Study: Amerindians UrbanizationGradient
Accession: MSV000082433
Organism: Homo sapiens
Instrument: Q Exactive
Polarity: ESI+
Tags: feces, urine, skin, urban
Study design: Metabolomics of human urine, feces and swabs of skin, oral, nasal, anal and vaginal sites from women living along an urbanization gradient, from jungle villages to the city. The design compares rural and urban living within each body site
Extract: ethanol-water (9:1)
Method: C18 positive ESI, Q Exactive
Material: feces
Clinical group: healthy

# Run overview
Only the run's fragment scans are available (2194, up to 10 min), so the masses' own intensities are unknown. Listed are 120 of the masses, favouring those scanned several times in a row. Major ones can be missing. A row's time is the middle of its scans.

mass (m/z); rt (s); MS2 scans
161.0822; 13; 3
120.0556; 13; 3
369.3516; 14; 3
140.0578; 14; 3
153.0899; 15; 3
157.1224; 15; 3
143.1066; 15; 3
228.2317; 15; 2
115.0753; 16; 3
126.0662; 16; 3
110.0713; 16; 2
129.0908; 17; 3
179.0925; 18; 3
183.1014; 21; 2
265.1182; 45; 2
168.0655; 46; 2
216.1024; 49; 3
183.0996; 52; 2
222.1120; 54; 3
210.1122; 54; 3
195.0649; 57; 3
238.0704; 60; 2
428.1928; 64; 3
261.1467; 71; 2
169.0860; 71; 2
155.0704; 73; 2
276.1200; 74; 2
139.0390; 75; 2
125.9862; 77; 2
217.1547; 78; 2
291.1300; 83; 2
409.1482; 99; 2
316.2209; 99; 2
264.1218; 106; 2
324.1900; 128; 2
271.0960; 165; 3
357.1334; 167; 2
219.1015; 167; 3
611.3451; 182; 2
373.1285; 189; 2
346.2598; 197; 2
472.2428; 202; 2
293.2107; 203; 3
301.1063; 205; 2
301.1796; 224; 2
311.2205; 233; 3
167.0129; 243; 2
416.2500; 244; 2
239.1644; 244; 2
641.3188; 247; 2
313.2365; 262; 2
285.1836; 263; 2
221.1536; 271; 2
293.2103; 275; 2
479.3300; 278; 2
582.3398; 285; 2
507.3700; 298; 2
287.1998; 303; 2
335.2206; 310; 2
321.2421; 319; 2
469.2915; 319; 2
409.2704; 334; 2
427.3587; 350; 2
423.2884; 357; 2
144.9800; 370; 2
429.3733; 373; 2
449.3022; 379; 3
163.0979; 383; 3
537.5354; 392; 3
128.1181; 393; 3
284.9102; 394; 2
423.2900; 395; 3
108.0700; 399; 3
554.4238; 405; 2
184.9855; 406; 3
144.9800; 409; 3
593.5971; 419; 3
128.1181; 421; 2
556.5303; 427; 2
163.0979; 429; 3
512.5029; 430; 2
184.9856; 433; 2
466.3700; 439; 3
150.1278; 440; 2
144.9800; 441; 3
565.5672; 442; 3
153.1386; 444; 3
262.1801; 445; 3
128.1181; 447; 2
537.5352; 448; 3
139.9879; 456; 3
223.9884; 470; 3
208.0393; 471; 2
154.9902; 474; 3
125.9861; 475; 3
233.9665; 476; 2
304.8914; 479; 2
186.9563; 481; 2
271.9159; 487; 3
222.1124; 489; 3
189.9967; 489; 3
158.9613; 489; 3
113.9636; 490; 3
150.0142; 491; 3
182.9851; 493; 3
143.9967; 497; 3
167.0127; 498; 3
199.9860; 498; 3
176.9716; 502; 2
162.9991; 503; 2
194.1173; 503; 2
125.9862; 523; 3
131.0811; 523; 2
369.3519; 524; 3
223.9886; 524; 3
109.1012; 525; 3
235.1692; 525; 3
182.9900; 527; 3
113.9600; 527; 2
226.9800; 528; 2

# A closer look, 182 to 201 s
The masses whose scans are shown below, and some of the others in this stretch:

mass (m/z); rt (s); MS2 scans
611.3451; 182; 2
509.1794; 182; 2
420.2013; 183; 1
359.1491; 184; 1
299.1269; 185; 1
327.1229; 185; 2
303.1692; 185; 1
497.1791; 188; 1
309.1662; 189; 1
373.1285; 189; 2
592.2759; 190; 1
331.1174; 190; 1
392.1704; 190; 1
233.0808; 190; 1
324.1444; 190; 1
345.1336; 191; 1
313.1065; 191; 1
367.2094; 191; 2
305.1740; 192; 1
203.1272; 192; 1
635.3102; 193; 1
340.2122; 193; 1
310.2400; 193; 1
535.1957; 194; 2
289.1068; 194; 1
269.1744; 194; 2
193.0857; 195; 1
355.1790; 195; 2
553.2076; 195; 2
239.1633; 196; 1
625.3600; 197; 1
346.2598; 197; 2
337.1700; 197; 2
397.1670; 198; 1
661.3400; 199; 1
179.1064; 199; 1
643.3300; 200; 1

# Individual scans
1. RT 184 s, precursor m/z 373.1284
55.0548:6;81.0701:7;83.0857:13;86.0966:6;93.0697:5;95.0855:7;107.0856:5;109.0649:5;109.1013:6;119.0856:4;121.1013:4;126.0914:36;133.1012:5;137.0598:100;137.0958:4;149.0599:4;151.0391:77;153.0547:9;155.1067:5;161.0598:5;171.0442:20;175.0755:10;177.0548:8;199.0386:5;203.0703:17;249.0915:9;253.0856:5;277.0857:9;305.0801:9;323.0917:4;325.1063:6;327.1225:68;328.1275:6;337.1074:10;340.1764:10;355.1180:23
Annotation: Assigned product ions: 355.1180 C20H19O6+, 327.1225 C19H19O5+, 151.0391 C8H7O3+, 137.0598 C8H9O2+. C20H21O7+; most likely C20H20O7 as [M+H]+. No structure assigned.
Candidates for C20H20O7 [M+H]+, with the chance of each: COc1cc(C2OC(=O)C3C(c4ccc(O)c(OC)c4)OCC23)ccc1O, p=0.16; COc1cc(CC2C(=O)OCC2C(=O)c2ccc(O)c(OC)c2)ccc1O, p=0.06; not listed, p=0.78

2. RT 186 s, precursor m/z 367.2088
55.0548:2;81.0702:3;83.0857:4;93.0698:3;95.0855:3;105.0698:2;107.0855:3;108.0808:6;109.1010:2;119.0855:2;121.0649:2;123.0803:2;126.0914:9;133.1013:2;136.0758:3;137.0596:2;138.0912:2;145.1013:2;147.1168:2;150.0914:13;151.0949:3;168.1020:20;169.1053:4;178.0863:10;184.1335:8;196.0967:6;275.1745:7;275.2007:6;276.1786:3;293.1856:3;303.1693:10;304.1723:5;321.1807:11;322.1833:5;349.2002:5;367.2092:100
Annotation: Best ion formula, uncertain: C18H32NaO6+.

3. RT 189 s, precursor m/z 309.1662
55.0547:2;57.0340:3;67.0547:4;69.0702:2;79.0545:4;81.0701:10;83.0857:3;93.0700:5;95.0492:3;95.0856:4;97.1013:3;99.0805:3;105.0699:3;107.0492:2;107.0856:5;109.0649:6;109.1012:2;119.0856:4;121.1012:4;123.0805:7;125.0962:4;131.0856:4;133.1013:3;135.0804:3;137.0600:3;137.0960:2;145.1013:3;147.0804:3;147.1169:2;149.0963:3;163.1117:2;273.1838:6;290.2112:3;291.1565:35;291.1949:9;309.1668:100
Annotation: Precursor loses H2O to 291.1565. Fragments: 291.1565 C15H24NaO4+, 123.0805 C8H11O+, 109.0649 C7H9O+, 81.0701 C6H9+. Best ion formula, uncertain: C15H26NaO5+.

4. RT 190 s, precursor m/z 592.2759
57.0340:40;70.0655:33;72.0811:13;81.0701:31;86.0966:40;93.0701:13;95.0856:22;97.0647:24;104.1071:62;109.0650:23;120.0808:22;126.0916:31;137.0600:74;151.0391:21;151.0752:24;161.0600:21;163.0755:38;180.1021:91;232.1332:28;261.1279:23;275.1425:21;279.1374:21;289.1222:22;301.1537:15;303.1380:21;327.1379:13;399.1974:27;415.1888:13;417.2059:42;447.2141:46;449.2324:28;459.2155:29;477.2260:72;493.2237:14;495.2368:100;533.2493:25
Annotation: Small ions: 104.1071 C5H14NO+, 86.0966 C5H12N+, 81.0701 C6H9+, 70.0655 C4H8N+, 57.0340 C3H5O+. Commonly read as 104.1071 (choline), 86.0966 (leucine or isoleucine immonium), 70.0655 (proline immonium), though other structures fit. Candidate ion formulas, none certain: C30H42NO11+ 0.30.

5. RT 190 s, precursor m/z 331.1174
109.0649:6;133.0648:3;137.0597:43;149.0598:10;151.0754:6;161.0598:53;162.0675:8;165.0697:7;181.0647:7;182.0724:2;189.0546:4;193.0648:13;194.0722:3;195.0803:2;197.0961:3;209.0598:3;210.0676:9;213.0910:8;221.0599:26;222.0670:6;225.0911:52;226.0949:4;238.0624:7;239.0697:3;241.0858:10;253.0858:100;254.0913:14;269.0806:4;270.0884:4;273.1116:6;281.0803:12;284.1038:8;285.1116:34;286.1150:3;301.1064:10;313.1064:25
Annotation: Peaks explained: 285.1116 C17H17O4+, 253.0858 C16H13O3+, 225.0911 C15H13O2+, 221.0599 C15H9O2+, 161.0598 C10H9O2+, 137.0597 C8H9O2+. C18H19O6+; most likely C18H18O6 as [M+H]+. No structure assigned.
Candidates for C18H18O6 [M+H]+, with the chance of each: Ficusal, COc1cc(C2Oc3c(OC)cc(C=O)cc3C2CO)ccc1O, p=0.34; COc1cc(O)cc(C2Oc3c(OC)cc(C=O)cc3C2CO)c1, p=0.05; 3,4-bis(4-hydroxy-3-methoxyphenyl)oxolan-2-one, COc1cc(C2COC(=O)C2c2ccc(O)c(OC)c2)ccc1O, p=0.05; not listed, p=0.56

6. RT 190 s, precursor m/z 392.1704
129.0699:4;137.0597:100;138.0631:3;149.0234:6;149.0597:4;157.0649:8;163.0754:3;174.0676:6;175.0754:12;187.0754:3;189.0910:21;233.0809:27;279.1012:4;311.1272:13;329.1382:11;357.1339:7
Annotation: Assigned product ions: 233.0809 C13H13O4+, 137.0597 C8H9O2+. Nortrachelogenin, C20H22O7, [M+NH4]+, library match (level 2). SMILES c1(CC2(O)C(=O)OCC2Cc2ccc(O)c(OC)c2)ccc(O)c(OC)c1 No standard was run, so an isomer is possible. Compound class: Lignans, neolignans and related compounds > Furanoid lignans.

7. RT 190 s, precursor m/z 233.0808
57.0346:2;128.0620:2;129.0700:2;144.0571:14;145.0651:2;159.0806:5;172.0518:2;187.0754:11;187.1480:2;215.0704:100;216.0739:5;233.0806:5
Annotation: Peaks explained: 215.0704 C13H11O3+, 187.0754 C12H11O2+, 159.0806 C11H11O+, 145.0651 C10H9O+, 129.0700 C10H9+. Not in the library, but it fragments like Citrinin (CC1=c2c(C)c(O)c(C(=O)O)c(O)c2=COC1C) offset by -18.0106 = -H2O. Ion formula C13H13O4+. The formula is firmer than the structure.

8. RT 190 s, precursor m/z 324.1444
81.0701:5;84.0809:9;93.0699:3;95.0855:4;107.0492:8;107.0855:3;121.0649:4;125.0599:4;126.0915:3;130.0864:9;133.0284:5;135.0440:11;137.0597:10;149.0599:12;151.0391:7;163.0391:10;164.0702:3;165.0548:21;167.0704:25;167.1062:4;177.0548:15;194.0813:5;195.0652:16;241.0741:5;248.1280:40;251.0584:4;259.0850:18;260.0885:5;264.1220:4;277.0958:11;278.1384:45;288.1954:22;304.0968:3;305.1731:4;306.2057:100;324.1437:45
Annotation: Precursor loses CH2O2 to 278.1384. Assigned ions: 278.1384 C15H20NO4+, 248.1280 C14H18NO3+, 195.0652 C10H11O4+, 177.0548 C10H9O3+, 167.0704 C9H11O3+, 165.0548 C9H9O3+. C16H22NO6+; most likely C16H21NO6 as [M+H]+. No structure assigned.

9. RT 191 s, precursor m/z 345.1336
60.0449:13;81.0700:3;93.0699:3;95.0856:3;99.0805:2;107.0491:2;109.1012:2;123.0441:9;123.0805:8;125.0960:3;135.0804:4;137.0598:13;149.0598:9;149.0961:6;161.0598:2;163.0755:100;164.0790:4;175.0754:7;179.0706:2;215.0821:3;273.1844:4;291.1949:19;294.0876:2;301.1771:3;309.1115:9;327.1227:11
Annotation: Precursor loses H2O to 327.1227. Assigned product ions: 163.0755 C10H11O2+, 137.0598 C8H9O2+. C19H21O6+; most likely C19H20O6 as [M+H]+. No structure assigned.

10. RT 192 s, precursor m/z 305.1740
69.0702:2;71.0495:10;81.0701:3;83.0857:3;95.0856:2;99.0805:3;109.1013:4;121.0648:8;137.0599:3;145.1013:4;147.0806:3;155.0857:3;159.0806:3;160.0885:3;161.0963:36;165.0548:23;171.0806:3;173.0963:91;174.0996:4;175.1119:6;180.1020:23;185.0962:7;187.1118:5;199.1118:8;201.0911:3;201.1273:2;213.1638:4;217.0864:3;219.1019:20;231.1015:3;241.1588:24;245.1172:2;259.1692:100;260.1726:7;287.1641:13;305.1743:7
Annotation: Fragments: 259.1692 C17H23O2+, 173.0963 C12H13O+, 161.0963 C11H13O+. The ion is C18H25O4+.

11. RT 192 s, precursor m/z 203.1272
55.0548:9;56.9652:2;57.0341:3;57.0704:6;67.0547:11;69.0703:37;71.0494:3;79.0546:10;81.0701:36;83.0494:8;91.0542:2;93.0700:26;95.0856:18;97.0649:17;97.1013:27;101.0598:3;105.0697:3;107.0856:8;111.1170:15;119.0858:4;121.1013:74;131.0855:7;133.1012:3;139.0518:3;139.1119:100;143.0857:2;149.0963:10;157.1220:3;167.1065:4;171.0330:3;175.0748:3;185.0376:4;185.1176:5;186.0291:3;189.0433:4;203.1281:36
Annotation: Peaks explained: 139.1119 C9H15O+, 97.1013 C7H13+, 81.0701 C6H9+, 69.0703 C5H9+. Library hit: Sebacic acid; C10H18O4; [M+H]+; O=C(O)CCCCCCCCC(=O)O. Shorthand FA 10:1;O2. Belongs to Fatty Acyls.

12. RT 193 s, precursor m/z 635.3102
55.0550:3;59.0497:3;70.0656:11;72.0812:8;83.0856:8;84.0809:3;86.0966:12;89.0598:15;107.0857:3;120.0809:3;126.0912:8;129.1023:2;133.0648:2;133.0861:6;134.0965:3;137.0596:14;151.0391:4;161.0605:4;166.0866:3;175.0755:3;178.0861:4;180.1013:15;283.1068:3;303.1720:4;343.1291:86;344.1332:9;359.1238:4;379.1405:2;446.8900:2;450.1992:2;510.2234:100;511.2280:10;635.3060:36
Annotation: Peaks explained: 510.2234 C27H32N3O7+, 343.1291 C18H19N2O5+, 180.1013 C10H14NO2+, 137.0596 C8H9O2+. C34H43N4O8+; most likely C34H42N4O8 as [M+H]+. No structure assigned. Class: Tetrapyrroles and derivatives.

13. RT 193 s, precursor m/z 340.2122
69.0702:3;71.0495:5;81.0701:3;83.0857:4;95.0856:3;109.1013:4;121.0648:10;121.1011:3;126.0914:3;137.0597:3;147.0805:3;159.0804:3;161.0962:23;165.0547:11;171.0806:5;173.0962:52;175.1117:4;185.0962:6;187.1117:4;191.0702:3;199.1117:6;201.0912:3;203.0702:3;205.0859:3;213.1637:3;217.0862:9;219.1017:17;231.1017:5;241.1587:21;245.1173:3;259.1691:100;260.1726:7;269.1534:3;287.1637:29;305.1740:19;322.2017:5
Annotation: C18H30NO5+; most likely C18H26O5 as [M+NH4]+. No structure assigned.

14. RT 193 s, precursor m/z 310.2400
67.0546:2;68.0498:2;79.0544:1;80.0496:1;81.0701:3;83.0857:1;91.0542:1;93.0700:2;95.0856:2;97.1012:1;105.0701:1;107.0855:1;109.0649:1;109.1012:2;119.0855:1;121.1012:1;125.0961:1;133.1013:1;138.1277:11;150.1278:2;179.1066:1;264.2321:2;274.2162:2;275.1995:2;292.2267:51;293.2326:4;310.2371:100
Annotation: Assigned ions: 292.2267 C18H30NO2+, 138.1277 C9H16N+. Best ion formula, uncertain: C18H32NO3+.

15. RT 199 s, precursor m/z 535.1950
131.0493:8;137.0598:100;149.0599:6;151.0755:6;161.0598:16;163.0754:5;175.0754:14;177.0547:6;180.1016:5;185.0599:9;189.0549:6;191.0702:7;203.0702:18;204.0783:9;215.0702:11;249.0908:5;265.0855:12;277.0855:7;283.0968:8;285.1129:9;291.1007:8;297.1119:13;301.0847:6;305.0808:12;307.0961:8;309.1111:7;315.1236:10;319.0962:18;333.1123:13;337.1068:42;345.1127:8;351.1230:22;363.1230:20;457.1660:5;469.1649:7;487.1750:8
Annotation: Assigned product ions: 363.1230 C22H19O5+, 351.1230 C21H19O5+, 337.1068 C20H17O5+, 137.0598 C8H9O2+. Tentatively COc1cc(C2Oc3c(OC)cc(C4Oc5c(OC)cc(C=CC=O)cc5C4CO)cc3C2CO)ccc1O or a related isomer (C30H30O9, [M+H]+).
Candidates for C30H30O9 [M+H]+, with the chance of each: COc1cc(C2Oc3c(OC)cc(C4Oc5c(OC)cc(C=CC=O)cc5C4CO)cc3C2CO)ccc1O, p=0.25; not listed, p=0.75

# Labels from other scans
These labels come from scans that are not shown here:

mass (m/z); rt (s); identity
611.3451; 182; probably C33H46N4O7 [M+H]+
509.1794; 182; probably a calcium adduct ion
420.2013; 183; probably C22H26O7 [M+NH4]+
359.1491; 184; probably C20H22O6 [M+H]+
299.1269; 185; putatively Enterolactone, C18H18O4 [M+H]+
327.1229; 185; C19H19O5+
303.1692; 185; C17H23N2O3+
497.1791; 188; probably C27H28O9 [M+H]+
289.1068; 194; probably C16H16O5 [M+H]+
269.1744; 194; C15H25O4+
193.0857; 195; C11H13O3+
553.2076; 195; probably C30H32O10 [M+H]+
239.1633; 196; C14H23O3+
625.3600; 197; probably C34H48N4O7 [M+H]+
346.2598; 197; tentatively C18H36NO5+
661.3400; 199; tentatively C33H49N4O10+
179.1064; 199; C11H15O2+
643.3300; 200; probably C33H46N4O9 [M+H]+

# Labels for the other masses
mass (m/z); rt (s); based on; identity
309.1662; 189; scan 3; tentatively C15H26NaO5+
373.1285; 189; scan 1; probably C20H20O7 [M+H]+
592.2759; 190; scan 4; unknown
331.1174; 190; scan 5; probably C18H18O6 [M+H]+
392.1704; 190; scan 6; putatively Nortrachelogenin, C20H22O7 [M+NH4]+
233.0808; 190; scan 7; C13H13O4+
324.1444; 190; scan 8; probably C16H21NO6 [M+H]+
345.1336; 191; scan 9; probably C19H20O6 [M+H]+
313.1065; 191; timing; probably [M+H-H2O]+ of the molecule that gives 331.1174 (C18H18O6)
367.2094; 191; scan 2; tentatively C18H32NaO6+
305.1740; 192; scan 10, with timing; probably [M+H-H2O]+ of the molecule that gives 340.2122 (C18H26O5)
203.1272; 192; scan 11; putatively Sebacic acid, C10H18O4 [M+H]+
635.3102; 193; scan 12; probably C34H42N4O8 [M+H]+
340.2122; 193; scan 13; probably C18H26O5 [M+NH4]+
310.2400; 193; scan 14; tentatively C18H32NO3+
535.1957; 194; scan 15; tentatively COc1cc(C2Oc3c(OC)cc(C4Oc5c(OC)cc(C=CC=O)cc5C4CO)cc3C2CO)ccc1O or an isomer, C30H30O9 [M+H]+
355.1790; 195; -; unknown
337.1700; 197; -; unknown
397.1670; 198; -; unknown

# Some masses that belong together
- At 190 s, 2 masses probably come from one molecule, C18H18O6: 331.1174 [M+H]+ and 313.1065 [M+H-H2O]+.
- At 193 s, 2 masses probably come from one molecule, C18H26O5: 340.2122 [M+NH4]+ and 305.1740 [M+H-H2O]+.